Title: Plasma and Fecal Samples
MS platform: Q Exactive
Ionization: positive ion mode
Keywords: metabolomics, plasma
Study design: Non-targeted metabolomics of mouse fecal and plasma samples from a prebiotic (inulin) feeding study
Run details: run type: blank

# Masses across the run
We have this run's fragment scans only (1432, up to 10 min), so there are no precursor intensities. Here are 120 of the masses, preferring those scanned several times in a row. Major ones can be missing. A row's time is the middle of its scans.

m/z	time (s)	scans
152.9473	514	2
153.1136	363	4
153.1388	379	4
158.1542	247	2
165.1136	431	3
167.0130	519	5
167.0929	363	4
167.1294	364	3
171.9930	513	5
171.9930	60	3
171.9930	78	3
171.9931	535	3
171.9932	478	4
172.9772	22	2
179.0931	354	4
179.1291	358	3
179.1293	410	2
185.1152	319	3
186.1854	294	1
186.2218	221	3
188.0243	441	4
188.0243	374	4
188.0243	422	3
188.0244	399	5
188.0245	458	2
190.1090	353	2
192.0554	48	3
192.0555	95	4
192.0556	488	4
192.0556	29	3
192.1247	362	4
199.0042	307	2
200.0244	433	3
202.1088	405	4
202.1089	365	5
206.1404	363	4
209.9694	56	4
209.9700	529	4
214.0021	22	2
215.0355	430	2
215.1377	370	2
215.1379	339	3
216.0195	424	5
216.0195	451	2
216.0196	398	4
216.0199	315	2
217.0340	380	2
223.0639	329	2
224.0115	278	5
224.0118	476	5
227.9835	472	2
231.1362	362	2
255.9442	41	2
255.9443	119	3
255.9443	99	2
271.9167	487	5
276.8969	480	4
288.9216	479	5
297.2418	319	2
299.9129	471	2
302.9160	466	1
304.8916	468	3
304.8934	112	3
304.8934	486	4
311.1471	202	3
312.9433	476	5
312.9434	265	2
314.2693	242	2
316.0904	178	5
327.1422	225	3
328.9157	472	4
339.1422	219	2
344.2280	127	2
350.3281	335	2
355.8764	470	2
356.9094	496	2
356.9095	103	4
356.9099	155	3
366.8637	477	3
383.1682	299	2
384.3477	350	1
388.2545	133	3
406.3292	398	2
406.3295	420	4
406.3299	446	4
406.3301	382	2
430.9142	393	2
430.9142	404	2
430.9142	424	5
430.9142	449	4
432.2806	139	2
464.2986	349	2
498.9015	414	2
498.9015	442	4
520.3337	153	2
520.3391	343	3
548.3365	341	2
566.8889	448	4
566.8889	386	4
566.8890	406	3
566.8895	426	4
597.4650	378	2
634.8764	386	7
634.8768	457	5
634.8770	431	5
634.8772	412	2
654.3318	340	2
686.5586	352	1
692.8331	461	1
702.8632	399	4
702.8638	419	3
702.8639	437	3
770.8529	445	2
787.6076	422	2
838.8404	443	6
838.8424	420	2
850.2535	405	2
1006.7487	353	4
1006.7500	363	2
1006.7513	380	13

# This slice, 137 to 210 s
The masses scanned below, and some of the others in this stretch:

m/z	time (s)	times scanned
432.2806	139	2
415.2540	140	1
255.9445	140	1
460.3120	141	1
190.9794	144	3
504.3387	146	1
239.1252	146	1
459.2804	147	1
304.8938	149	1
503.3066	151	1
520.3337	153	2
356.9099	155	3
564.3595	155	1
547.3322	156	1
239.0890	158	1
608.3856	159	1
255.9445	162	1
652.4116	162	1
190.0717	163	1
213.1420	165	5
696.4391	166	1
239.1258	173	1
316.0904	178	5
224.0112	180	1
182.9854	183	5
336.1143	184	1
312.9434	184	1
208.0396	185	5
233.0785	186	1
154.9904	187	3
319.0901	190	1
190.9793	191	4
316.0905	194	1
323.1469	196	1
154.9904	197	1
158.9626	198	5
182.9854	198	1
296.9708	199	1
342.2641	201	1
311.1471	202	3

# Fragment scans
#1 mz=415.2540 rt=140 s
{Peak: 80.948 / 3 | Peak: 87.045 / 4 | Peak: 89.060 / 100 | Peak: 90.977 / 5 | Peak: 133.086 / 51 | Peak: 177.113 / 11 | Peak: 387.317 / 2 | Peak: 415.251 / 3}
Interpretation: [M+H]+ of C18H38O10: Nonaethylene glycol, OCCOCCOCCOCCOCCOCCOCCOCCOCCO. (p = 0.92).
Fragment ions: 87.045 = C4H7O2+; 89.060 = C4H9O2+; 133.086 = C6H13O3+; 177.113 = C8H17O4+; 415.251 = precursor
Ranked candidates for C18H38O10 [M+H]+: Nonaethylene glycol, OCCOCCOCCOCCOCCOCCOCCOCCOCCO 0.92; something else 0.08

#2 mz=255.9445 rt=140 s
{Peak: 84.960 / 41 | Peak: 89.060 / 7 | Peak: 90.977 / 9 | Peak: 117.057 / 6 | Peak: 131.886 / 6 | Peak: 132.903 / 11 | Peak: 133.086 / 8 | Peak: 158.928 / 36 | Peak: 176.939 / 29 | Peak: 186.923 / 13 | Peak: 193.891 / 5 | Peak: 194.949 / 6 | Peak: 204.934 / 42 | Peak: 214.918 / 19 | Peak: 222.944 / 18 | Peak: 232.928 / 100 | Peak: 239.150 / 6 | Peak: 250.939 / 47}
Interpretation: Likely inorganic or metal-containing ion. (p = 0.80)

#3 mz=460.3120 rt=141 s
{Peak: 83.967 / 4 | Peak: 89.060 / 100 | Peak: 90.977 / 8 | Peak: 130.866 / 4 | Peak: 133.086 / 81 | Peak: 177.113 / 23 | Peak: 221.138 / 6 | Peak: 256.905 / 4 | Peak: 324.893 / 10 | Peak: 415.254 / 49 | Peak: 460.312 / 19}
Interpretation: [M+NH4]+ of C20H42O10; best candidate, uncertain: PEG-10EO, CCOCCOCCOCCOCCOCCOCCOCCOCCOCCO. (p = 0.53).
Fragment ions: 89.060 = C4H9O2+; 133.086 = C6H13O3+; 177.113 = C8H17O4+; 415.254 = C18H39O10+ (loss of C2H7N); 460.312 = precursor
Ranked candidates for C20H42O10 [M+NH4]+: PEG-10EO, CCOCCOCCOCCOCCOCCOCCOCCOCCOCCO 0.53; something else 0.47

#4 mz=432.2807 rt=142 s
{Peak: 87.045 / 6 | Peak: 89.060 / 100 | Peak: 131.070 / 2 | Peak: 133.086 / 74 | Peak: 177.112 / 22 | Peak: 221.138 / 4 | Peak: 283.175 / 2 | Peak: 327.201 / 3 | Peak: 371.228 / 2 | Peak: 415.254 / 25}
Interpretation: Appears at about the same time as scan 1, and together they fit one molecule, C18H38O10, as [M+H]+ there and [M+NH4]+ here. Likely Nonaethylene glycol, OCCOCCOCCOCCOCCOCCOCCOCCOCCO (C18H38O10, [M+NH4]+). (p = 0.88). Class: Organooxygen compounds.
Fragment ions: 87.045 = C4H7O2+; 89.060 = C4H9O2+; 133.086 = C6H13O3+; 177.112 = C8H17O4+; 415.254 = C18H39O10+ (loss of NH3)
Ranked candidates for C18H38O10 [M+NH4]+: Nonaethylene glycol, OCCOCCOCCOCCOCCOCCOCCOCCOCCO 0.88; something else 0.12

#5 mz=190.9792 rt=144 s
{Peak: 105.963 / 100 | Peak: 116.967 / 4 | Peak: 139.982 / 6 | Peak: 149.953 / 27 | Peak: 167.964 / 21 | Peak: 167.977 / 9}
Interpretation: Likely inorganic or metal-containing ion. (p = 0.80)

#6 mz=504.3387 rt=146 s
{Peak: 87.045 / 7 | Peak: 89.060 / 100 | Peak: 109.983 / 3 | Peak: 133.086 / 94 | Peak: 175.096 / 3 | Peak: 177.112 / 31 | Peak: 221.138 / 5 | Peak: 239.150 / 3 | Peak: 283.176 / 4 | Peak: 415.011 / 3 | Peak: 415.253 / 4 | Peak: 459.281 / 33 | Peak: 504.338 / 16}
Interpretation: [M+NH4]+ of C22H46O11; best candidate, uncertain: CCOCCOCCOCCOCCOCCOCCOCCOCCOCCOCCO. (p = 0.64).
Fragment ions: 87.045 = C4H7O2+; 89.060 = C4H9O2+; 133.086 = C6H13O3+; 177.112 = C8H17O4+; 459.281 = C20H43O11+ (loss of C2H7N); 504.338 = precursor
Ranked candidates for C22H46O11 [M+NH4]+: CCOCCOCCOCCOCCOCCOCCOCCOCCOCCOCCO 0.64; OCCOCCOCCOCCOCCCCOCCOCCOCCOCCOCCO 0.03; something else 0.33

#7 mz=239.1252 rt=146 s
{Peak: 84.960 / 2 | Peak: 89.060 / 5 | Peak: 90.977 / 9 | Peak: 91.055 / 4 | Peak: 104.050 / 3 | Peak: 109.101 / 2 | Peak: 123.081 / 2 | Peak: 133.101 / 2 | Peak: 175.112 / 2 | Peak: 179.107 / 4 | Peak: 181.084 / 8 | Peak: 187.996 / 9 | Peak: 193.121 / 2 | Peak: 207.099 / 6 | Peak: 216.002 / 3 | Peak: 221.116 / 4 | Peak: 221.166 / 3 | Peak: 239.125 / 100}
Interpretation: Ion formula probably C11H20NaO4+. The call may need more than this one scan. (p = 0.76).
Fragment ions: 89.060 = C4H9O2+; 91.055 = C7H7+; 109.101 = C8H13+; 123.081 = C8H11O+; 133.101 = C10H13+; 179.107 = C11H15O2+; 181.084 = C8H14NaO3+ (loss of C3H6O); 193.121 = C10H18NaO2+ (loss of CH2O2); 207.099 = C10H16NaO3+ (loss of CH4O); 221.116 = C11H18NaO3+ (loss of H2O); 239.125 = precursor

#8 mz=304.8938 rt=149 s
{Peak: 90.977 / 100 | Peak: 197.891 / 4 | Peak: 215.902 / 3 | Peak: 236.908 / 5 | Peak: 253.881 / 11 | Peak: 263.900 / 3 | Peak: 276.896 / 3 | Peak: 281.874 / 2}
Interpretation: Likely inorganic or metal-containing ion. (p = 0.80)

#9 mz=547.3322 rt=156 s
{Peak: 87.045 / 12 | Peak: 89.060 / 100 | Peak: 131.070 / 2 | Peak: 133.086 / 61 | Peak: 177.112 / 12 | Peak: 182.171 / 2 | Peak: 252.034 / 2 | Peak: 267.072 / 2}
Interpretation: Likely dodecaethylene glycol, OCCOCCOCCOCCOCCOCCOCCOCCOCCOCCOCCOCCO (C24H50O13, [M+H]+). (p = 0.84). Class: Organooxygen compounds.
Fragment ions: 87.045 = C4H7O2+; 89.060 = C4H9O2+; 133.086 = C6H13O3+
Ranked candidates for C24H50O13 [M+H]+: dodecaethylene glycol, OCCOCCOCCOCCOCCOCCOCCOCCOCCOCCOCCOCCO 0.84; something else 0.16

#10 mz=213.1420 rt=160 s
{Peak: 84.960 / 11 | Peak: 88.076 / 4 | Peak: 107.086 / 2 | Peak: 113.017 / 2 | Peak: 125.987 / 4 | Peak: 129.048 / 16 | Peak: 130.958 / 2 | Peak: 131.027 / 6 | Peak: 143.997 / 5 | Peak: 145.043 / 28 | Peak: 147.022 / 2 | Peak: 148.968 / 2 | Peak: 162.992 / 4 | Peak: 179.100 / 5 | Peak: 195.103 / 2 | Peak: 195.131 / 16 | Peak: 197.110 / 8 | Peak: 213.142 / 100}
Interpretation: Mass differences fit H2O to 195.131. No confident formula. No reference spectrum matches.

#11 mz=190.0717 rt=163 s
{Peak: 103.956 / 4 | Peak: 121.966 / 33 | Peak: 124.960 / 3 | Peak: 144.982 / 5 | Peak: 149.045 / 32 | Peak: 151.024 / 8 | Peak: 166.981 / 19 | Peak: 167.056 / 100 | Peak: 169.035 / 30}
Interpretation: Likely siloxane background ion. (p = 0.95)

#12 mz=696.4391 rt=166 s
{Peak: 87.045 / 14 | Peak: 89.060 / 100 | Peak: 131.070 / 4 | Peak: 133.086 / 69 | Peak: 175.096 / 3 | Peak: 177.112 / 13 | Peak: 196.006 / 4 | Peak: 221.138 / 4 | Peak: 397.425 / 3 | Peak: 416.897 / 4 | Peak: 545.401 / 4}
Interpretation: Likely HO-PEG15-OH, OCCOCCOCCOCCOCCOCCOCCOCCOCCOCCOCCOCCOCCOCCOCCO (C30H62O16, [M+NH4]+). (p = 0.89). Class: Organooxygen compounds.
Fragment ions: 87.045 = C4H7O2+; 89.060 = C4H9O2+; 131.070 = C6H11O3+; 133.086 = C6H13O3+; 177.112 = C8H17O4+
Ranked candidates for C30H62O16 [M+NH4]+: HO-PEG15-OH, OCCOCCOCCOCCOCCOCCOCCOCCOCCOCCOCCOCCOCCOCCOCCO 0.89; something else 0.11

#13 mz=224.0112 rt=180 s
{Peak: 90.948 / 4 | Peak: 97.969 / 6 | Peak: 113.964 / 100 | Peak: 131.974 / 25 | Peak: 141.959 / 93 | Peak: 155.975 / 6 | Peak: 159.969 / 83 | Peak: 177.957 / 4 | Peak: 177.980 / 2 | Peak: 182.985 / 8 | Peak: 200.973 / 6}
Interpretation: Likely inorganic or metal-containing ion. (p = 0.80)

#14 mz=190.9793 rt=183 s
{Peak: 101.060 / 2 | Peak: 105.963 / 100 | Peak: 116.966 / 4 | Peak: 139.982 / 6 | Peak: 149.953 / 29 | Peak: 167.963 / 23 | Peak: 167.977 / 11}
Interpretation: Likely inorganic or metal-containing ion. (p = 0.80)

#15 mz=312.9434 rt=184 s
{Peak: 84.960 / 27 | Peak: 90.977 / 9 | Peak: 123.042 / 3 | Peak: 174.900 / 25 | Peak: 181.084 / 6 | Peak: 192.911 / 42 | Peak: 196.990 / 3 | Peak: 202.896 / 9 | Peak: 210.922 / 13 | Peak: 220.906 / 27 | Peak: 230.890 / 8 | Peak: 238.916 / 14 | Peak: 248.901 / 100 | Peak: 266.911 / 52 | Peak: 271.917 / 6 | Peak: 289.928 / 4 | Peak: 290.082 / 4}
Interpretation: Likely inorganic or metal-containing ion. (p = 0.80)

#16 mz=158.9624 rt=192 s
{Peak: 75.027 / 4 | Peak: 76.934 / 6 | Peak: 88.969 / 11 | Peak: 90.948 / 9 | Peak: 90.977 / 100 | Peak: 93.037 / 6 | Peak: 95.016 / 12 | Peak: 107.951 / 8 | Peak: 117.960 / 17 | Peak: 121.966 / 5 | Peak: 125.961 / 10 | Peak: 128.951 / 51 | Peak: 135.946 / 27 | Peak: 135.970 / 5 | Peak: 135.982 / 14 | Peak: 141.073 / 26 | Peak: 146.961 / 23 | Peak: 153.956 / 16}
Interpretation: Likely salt cluster ion. (p = 0.80)

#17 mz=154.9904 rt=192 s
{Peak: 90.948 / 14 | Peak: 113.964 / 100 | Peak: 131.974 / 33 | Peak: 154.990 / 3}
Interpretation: Likely inorganic or metal-containing ion. (p = 0.80)

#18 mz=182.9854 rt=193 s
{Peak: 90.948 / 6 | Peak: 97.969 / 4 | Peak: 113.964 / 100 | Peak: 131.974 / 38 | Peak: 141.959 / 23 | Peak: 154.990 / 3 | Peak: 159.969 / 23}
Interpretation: Likely inorganic or metal-containing ion. (p = 0.80)

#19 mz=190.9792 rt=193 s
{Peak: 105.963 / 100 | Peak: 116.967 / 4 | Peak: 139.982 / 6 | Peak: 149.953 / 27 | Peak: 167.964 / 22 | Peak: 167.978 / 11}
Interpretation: Likely inorganic or metal-containing ion. (p = 0.80)

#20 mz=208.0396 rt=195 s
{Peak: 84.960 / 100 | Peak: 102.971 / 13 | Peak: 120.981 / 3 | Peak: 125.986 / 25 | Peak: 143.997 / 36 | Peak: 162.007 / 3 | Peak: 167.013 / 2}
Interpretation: Reads as calcium adduct ion (CaC7H10N3O2+). (p = 0.80)

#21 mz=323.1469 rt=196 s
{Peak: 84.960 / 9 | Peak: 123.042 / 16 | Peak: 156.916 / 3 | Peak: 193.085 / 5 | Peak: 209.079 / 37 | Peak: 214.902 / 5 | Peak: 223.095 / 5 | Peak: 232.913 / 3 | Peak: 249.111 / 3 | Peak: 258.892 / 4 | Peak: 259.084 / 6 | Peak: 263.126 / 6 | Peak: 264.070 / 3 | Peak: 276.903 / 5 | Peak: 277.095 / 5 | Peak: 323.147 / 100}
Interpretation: Ion formula probably C15H24NaO6+. (p = 0.79).
Fragment ions: 123.042 = C5H8NaO2+; 193.085 = C9H14NaO3+; 209.079 = C9H14NaO4+; 223.095 = C10H16NaO4+; 249.111 = C12H18NaO4+ (loss of C3H6O2); 263.126 = C13H20NaO4+ (loss of C2H4O2); 323.147 = precursor

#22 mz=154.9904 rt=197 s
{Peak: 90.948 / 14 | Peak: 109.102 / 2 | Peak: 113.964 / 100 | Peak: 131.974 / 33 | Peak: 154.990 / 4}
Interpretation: Likely inorganic or metal-containing ion. (p = 0.80)

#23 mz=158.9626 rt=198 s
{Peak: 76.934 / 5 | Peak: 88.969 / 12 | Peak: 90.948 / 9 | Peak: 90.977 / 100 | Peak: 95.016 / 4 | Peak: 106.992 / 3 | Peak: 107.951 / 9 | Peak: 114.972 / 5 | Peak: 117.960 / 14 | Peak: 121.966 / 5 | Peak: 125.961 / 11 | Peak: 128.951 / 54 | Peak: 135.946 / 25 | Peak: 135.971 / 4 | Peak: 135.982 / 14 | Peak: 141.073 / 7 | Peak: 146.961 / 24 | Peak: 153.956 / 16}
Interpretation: Likely salt cluster ion. (p = 0.80)

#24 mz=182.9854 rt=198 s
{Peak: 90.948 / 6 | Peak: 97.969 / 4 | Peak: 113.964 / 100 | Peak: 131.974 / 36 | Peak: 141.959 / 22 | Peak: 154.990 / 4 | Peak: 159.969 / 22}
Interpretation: Likely inorganic or metal-containing ion. (p = 0.80)

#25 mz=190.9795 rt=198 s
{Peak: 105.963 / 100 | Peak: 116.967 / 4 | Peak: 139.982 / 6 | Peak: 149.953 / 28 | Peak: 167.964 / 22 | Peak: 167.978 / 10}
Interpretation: Likely inorganic or metal-containing ion. (p = 0.80)

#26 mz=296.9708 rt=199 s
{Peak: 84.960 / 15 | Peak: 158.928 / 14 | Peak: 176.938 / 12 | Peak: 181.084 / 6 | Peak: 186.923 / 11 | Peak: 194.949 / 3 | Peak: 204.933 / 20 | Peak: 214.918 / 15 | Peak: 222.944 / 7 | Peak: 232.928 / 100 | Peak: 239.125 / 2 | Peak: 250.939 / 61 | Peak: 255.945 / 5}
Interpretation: Likely inorganic or metal-containing ion. (p = 0.80)

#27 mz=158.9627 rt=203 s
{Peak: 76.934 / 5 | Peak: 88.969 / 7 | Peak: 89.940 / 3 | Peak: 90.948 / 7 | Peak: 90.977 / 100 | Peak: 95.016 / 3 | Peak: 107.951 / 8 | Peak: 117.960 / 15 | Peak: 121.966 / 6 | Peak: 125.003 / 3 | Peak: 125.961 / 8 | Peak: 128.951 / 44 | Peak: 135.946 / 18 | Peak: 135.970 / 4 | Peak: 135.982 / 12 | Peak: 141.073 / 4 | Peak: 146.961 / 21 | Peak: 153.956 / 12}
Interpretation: Likely salt cluster ion. (p = 0.80)

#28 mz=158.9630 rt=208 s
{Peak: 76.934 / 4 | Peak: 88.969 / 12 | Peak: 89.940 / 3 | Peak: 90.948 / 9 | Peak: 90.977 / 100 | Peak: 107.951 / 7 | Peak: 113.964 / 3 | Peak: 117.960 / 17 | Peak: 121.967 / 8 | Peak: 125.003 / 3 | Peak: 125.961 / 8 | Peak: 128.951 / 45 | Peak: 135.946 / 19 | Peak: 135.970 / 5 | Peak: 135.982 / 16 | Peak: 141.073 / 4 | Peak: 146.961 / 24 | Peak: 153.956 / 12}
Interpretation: Likely salt cluster ion. (p = 0.80)

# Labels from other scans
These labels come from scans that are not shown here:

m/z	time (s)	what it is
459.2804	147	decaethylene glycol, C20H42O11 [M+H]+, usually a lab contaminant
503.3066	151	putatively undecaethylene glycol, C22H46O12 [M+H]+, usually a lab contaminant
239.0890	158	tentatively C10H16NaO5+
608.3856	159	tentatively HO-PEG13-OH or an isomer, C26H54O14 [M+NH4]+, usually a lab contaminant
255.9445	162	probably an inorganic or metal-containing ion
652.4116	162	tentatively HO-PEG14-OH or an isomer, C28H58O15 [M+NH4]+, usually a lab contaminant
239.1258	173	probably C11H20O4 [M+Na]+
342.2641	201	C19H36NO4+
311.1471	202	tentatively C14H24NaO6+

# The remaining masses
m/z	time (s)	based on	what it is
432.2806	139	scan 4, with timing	probably [M+NH4]+ of the molecule that gives 415.2540 (Nonaethylene glycol), usually a lab contaminant
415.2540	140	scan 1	Nonaethylene glycol, C18H38O10 [M+H]+, usually a lab contaminant
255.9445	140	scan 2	probably an inorganic or metal-containing ion
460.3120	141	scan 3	tentatively PEG-10EO, C20H42O10 [M+NH4]+, usually a lab contaminant
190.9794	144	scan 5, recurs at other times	probably an inorganic or metal-containing ion (perhaps background, or a peak's tail)
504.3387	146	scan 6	tentatively CCOCCOCCOCCOCCOCCOCCOCCOCCOCCOCCO, C22H46O11 [M+NH4]+, usually a lab contaminant
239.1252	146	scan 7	tentatively C11H20NaO4+
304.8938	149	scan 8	probably an inorganic or metal-containing ion
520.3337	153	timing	probably [M+NH4]+ of the molecule that gives 503.3066 (putatively undecaethylene glycol), usually a lab contaminant
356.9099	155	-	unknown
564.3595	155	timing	probably [M+NH4]+ of the molecule that gives 547.3322 (likely dodecaethylene glycol), usually a lab contaminant
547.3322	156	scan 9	likely dodecaethylene glycol, C24H50O13 [M+H]+, usually a lab contaminant
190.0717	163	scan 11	probably a siloxane background ion
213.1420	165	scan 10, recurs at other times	unknown (perhaps background, or a peak's tail)
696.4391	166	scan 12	likely HO-PEG15-OH, C30H62O16 [M+NH4]+, usually a lab contaminant
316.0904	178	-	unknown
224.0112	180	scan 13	probably an inorganic or metal-containing ion
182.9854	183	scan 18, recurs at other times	probably an inorganic or metal-containing ion (perhaps background, or a peak's tail)
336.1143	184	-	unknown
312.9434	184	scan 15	probably an inorganic or metal-containing ion
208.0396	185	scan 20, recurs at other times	probably a calcium adduct ion (perhaps background, or a peak's tail)
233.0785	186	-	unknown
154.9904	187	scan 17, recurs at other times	probably an inorganic or metal-containing ion (perhaps background, or a peak's tail)
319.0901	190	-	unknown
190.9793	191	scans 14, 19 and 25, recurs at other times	probably an inorganic or metal-containing ion (perhaps background, or a peak's tail)
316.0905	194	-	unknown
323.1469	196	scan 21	tentatively C15H24NaO6+
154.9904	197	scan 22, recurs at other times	probably an inorganic or metal-containing ion (perhaps background, or a peak's tail)
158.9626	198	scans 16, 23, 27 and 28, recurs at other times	probably a salt cluster ion (perhaps background, or a peak's tail)
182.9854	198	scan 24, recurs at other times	probably an inorganic or metal-containing ion (perhaps background, or a peak's tail)
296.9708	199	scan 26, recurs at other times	probably an inorganic or metal-containing ion (perhaps background, or a peak's tail)

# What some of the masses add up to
- At 140 s, 2 masses probably come from one molecule, Nonaethylene glycol (C18H38O10), usually a lab contaminant: 415.2540 [M+H]+ and 432.2806 [M+NH4]+.
- At 151 s, 2 masses probably come from one molecule, putatively undecaethylene glycol (C22H46O12), usually a lab contaminant: 503.3066 [M+H]+ and 520.3337 [M+NH4]+.
- At 156 s, 2 masses probably come from one molecule, likely dodecaethylene glycol (C24H50O13), usually a lab contaminant: 547.3322 [M+H]+ and 564.3595 [M+NH4]+.